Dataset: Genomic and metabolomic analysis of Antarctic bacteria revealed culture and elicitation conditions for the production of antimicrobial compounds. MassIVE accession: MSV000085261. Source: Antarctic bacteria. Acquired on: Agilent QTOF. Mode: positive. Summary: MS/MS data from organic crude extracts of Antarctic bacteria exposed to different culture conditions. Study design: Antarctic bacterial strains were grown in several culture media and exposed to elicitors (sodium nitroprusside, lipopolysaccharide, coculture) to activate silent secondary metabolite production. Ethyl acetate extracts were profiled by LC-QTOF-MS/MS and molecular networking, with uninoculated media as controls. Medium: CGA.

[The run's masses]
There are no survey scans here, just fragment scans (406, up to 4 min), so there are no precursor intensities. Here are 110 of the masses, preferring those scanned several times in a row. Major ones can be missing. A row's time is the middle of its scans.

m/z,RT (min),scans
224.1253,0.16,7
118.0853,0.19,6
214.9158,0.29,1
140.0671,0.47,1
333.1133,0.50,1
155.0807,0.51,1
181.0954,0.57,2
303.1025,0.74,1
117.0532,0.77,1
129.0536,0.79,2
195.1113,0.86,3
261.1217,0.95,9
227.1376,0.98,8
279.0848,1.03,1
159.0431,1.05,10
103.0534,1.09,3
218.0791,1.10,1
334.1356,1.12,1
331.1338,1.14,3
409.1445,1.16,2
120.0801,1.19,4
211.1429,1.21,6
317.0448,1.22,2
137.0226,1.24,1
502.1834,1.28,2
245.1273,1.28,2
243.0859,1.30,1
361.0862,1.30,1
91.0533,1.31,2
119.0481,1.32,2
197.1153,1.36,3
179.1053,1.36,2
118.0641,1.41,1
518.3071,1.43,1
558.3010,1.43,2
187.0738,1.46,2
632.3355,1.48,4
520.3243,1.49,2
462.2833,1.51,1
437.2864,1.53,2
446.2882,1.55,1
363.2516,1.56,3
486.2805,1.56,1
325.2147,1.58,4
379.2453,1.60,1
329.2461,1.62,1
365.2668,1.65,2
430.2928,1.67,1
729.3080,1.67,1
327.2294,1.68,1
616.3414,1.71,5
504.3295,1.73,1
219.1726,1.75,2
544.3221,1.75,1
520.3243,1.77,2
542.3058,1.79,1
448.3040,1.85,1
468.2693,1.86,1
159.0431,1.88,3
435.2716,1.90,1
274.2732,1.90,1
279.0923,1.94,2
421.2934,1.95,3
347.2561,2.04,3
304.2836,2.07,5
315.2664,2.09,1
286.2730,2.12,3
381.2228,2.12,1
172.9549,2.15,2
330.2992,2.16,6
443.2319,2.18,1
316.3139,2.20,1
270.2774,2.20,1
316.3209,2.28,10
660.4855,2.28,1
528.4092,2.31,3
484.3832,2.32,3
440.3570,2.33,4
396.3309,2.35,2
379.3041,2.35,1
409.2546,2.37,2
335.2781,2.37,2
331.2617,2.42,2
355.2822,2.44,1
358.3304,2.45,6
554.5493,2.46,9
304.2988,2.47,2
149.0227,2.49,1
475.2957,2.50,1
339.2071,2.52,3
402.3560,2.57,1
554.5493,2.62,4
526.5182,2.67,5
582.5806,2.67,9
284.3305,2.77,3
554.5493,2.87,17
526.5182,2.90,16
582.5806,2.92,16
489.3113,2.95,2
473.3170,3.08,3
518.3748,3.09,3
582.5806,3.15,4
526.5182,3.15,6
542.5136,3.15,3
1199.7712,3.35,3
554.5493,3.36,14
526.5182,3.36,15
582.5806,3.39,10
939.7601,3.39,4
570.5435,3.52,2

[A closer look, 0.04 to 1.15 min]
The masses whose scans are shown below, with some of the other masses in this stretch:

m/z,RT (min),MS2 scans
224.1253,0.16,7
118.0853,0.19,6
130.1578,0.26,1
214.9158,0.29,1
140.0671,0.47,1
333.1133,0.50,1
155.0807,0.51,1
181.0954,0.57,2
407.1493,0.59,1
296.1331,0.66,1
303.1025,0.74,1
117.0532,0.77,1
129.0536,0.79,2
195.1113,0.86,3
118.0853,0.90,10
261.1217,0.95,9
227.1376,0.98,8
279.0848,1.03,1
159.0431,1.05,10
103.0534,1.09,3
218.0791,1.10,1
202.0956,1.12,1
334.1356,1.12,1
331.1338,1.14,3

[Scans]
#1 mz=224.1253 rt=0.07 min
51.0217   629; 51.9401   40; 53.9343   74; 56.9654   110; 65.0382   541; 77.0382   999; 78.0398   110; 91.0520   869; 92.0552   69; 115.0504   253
The ion is C12H18NO3+. A better scan would help confirm this.
Peaks: 77.0382 C6H5+ (C6H13NO3 lost) | 65.0382 C5H5+ (C7H13NO3 lost) | 51.0217 C4H3+ (C8H15NO3 lost)

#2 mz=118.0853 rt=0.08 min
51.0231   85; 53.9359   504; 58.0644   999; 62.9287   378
The ion is C5H12NO2+.
Peaks: 58.0644 C3H8N+ (C2H4O2 lost) | 51.0231 C4H3+

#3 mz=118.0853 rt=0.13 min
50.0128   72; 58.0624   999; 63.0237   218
The ion is C5H12NO2+. A better scan would help confirm this. Some main peaks are unassigned, so the spectrum may be mixed.

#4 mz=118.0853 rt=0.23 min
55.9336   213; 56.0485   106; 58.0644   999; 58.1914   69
The ion is C5H12NO2+.
Peaks: 58.0644 C3H8N+ (C2H4O2 lost) | 56.0485 C3H6N+ (C2H6O2 lost)

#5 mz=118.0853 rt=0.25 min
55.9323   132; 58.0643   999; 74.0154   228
Tentative composition C5H12NO2+. Class: Carboxylic acids and derivatives.
Peaks: 58.0643 C3H8N+ (C2H4O2 lost)

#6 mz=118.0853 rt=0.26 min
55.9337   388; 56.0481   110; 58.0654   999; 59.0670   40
The ion is C5H12NO2+.
Peaks: 58.0654 C3H8N+ (C2H4O2 lost) | 56.0481 C3H6N+ (C2H6O2 lost)

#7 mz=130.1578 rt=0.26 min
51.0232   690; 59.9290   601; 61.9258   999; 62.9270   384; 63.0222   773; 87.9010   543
Tentative composition C8H20N+. A better scan would help confirm this. Some main peaks are unassigned, so the spectrum may be mixed.

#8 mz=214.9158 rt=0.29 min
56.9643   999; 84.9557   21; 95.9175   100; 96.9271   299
Reads as inorganic or metal-containing ion.

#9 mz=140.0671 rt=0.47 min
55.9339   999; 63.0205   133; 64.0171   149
The ion is C5H11NNaO2+. Another ion of the same compound would help confirm this. Some main peaks are unassigned, so the spectrum may be mixed.

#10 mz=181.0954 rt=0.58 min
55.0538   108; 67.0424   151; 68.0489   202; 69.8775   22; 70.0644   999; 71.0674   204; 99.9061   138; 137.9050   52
The ion is C9H13N2O2+.
Peaks: 70.0644 C4H8N+ (C5H5NO2 lost) | 68.0489 C4H6N+ (C5H7NO2 lost) | 55.0538 C4H7+ (C5H6N2O2 lost)

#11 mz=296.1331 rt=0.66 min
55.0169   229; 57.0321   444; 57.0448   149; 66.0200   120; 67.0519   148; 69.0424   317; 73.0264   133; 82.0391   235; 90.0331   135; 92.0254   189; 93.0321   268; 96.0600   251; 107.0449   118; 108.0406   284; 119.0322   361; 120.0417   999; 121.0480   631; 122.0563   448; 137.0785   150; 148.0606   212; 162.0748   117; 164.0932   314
Likely N6,N6-Dimethyladenosine, CN(C)c1ncnc2c1ncn2C1OC(CO)C(O)C1O (C12H17N5O4, [M+H]+).
Peaks: 164.0932 C7H10N5+ from *n1cnc2c(N(C)C)ncnc21 | 162.0748 C6H12NO4+ (C6H6N4 lost) | 107.0449 C2H7N2O3+ (C10H11N3O lost) | 90.0331 C6H4N+ | 82.0391 C3H4N3+ | 57.0448 C2H5N2+ | 55.0169 C3H3O+
Chance of each structure for C12H17N5O4 [M+H]+: 0.89 N6,N6-Dimethyladenosine, CN(C)c1ncnc2c1ncn2C1OC(CO)C(O)C1O | 0.11 other

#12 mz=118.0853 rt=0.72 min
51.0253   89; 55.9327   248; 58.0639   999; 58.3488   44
Tentative composition C5H12NO2+.
Peaks: 58.0639 C3H8N+ (C2H4O2 lost)

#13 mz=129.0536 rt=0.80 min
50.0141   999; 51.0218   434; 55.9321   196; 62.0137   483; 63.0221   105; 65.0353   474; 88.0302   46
C6H9O3+; most likely C6H8O3 as [M+H]+. No structure assigned.
Peaks: 63.0221 C5H3+ | 51.0218 C4H3+ (C2H6O3 lost)
Chance of each structure for C6H8O3 [M+H]+: 0.43 2,5-Bis(hydroxymethyl)furan, OCc1ccc(CO)o1 | 0.57 other

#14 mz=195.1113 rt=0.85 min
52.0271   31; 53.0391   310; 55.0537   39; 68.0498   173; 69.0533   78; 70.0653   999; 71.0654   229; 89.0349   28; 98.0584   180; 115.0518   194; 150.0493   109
Likely O=C1C2CCCN2C(=O)C2CCCN12 or a close isomer (C10H14N2O2, [M+H]+).
Peaks: 98.0584 C5H8NO+ (C5H7NO lost) | 70.0653 C4H8N+ (C6H7NO2 lost) | 68.0498 C4H6N+ (C6H9NO2 lost) | 53.0391 C4H5+ (C6H10N2O2 lost)

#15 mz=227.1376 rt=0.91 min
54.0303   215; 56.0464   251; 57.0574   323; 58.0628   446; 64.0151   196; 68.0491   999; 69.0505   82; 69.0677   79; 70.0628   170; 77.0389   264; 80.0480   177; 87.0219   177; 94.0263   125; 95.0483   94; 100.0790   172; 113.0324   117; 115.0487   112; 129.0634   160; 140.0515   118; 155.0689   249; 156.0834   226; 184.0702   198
Tentative composition C11H19N2O3+.
Peaks: 155.0689 C8H11O3+ (C3H8N2 lost) | 115.0487 C4H7N2O2+ (C7H12O lost) | 95.0483 C6H7O+ (C5H12N2O2 lost) | 80.0480 C5H6N+ (C6H13NO3 lost) | 77.0389 C6H5+ (C5H14N2O3 lost) | 68.0491 C4H6N+ (C7H13NO3 lost)

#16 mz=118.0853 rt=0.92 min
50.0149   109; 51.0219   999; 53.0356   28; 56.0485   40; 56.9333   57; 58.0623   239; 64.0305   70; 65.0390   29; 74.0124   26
Tentative composition C5H12NO2+.
Peaks: 56.0485 C3H6N+ (C2H6O2 lost) | 51.0219 C4H3+

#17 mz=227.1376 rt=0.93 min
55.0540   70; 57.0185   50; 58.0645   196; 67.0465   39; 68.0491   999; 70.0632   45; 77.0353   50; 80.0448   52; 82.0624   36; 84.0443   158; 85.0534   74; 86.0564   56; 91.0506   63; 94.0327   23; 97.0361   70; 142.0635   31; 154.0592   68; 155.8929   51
C11H19N2O3+; most likely C11H18N2O3 as [M+H]+. No structure assigned.
Peaks: 91.0506 C2H7N2O2+ (C9H12O lost) | 84.0443 C4H6NO+ (C7H13NO2 lost) | 68.0491 C4H6N+ (C7H13NO3 lost) | 58.0645 C3H8N+ (C8H11NO3 lost) | 55.0540 C4H7+ (C7H12N2O3 lost)
Chance of each structure for C11H18N2O3 [M+H]+: 0.08 cyclo(L-Leu-L-4-Hyp), CC(C)CC1NC(=O)C2CC(O)CN2C1=O | 0.04 CC(C)CC1NC(=O)C2C(O)CCN2C1=O | 0.88 other

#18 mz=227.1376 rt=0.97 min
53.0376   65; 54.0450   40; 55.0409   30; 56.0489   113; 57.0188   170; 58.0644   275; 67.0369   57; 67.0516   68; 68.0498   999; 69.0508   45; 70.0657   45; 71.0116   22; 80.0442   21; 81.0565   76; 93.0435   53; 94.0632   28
C11H19N2O3+; most likely C11H18N2O3 as [M+H]+. No structure assigned.
Peaks: 93.0435 C5H5N2+ (C6H14O3 lost) | 70.0657 C4H8N+ (C7H11NO3 lost) | 68.0498 C4H6N+ (C7H13NO3 lost) | 58.0644 C3H8N+ (C8H11NO3 lost) | 56.0489 C3H6N+ (C8H13NO3 lost) | 53.0376 C4H5+ (C7H14N2O3 lost)
Chance of each structure for C11H18N2O3 [M+H]+: 0.10 CC(C)CC1NC(=O)C2C(O)CCN2C1=O | 0.09 cyclo(L-Leu-L-4-Hyp), CC(C)CC1NC(=O)C2CC(O)CN2C1=O | 0.06 CCC(C)C1NC(=O)C2C(O)CCN2C1=O | 0.04 CCC(C)C1NC(=O)C2CC(O)CN2C1=O | 0.71 other

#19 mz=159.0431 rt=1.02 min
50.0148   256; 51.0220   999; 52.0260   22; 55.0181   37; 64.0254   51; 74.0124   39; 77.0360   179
The ion is C10H7O2+.
Peaks: 51.0220 C4H3+ (C6H4O2 lost)
Chance of each structure for C10H6O2 [M+H]+: 0.06 4-oxo-4-phenylbut-2-ynal, O=CC#CC(=O)c1ccccc1 | 0.04 1,4-Naphthoquinone, O=C1C=CC(=O)c2ccccc21 | 0.90 other

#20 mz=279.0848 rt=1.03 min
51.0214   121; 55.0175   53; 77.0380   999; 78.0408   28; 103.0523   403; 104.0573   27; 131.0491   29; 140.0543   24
C14H15O6+; most likely C14H14O6 as [M+H]+. No structure assigned.
Peaks: 103.0523 C8H7+ (C6H8O6 lost) | 77.0380 C6H5+ | 55.0175 C3H3O+ | 51.0214 C4H3+

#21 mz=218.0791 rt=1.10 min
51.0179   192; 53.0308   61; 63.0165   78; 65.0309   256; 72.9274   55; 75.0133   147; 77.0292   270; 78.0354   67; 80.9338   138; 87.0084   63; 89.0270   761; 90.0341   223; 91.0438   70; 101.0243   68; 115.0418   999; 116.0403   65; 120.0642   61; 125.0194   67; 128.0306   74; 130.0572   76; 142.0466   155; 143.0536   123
Low-mass fragments fit 90.0341 C6H4N+, 87.0084 C3H3O3+. No confident formula. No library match.

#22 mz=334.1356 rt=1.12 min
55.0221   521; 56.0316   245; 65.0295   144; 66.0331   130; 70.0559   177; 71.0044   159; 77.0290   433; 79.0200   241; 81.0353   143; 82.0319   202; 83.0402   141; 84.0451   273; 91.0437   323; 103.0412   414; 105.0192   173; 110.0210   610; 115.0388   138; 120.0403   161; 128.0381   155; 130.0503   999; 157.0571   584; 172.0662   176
Low-mass fragments fit 84.0451 C4H6NO+. Often a marker: 84.0451 (glutamate or glutamine fragment); isomers are possible. No confident formula. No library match.

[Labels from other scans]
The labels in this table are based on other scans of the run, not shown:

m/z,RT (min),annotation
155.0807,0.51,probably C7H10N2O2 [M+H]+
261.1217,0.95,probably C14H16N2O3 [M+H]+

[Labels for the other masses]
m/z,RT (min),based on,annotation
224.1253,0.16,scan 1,probably C12H18NO3+
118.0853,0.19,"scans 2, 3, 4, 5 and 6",C5H12NO2+
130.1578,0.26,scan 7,tentatively C8H20N+ (the spectrum may be mixed)
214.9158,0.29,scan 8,probably an inorganic or metal-containing ion
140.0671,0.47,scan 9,probably C5H11NNaO2+ (the spectrum may be mixed)
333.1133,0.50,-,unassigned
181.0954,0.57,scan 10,C9H13N2O2+
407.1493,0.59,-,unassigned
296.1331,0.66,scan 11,"likely N6,N6-Dimethyladenosine, C12H17N5O4 [M+H]+"
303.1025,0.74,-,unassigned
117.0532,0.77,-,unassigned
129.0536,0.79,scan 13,probably C6H8O3 [M+H]+
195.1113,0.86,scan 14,"likely O=C1C2CCCN2C(=O)C2CCCN12 or an isomer, C10H14N2O2 [M+H]+"
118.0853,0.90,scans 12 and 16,tentatively C5H12NO2+
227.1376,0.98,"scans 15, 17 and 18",probably C11H18N2O3 [M+H]+
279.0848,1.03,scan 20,probably C14H14O6 [M+H]+
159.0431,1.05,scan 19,C10H7O2+
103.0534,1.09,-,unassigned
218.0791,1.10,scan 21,unassigned
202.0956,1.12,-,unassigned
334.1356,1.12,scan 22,unassigned
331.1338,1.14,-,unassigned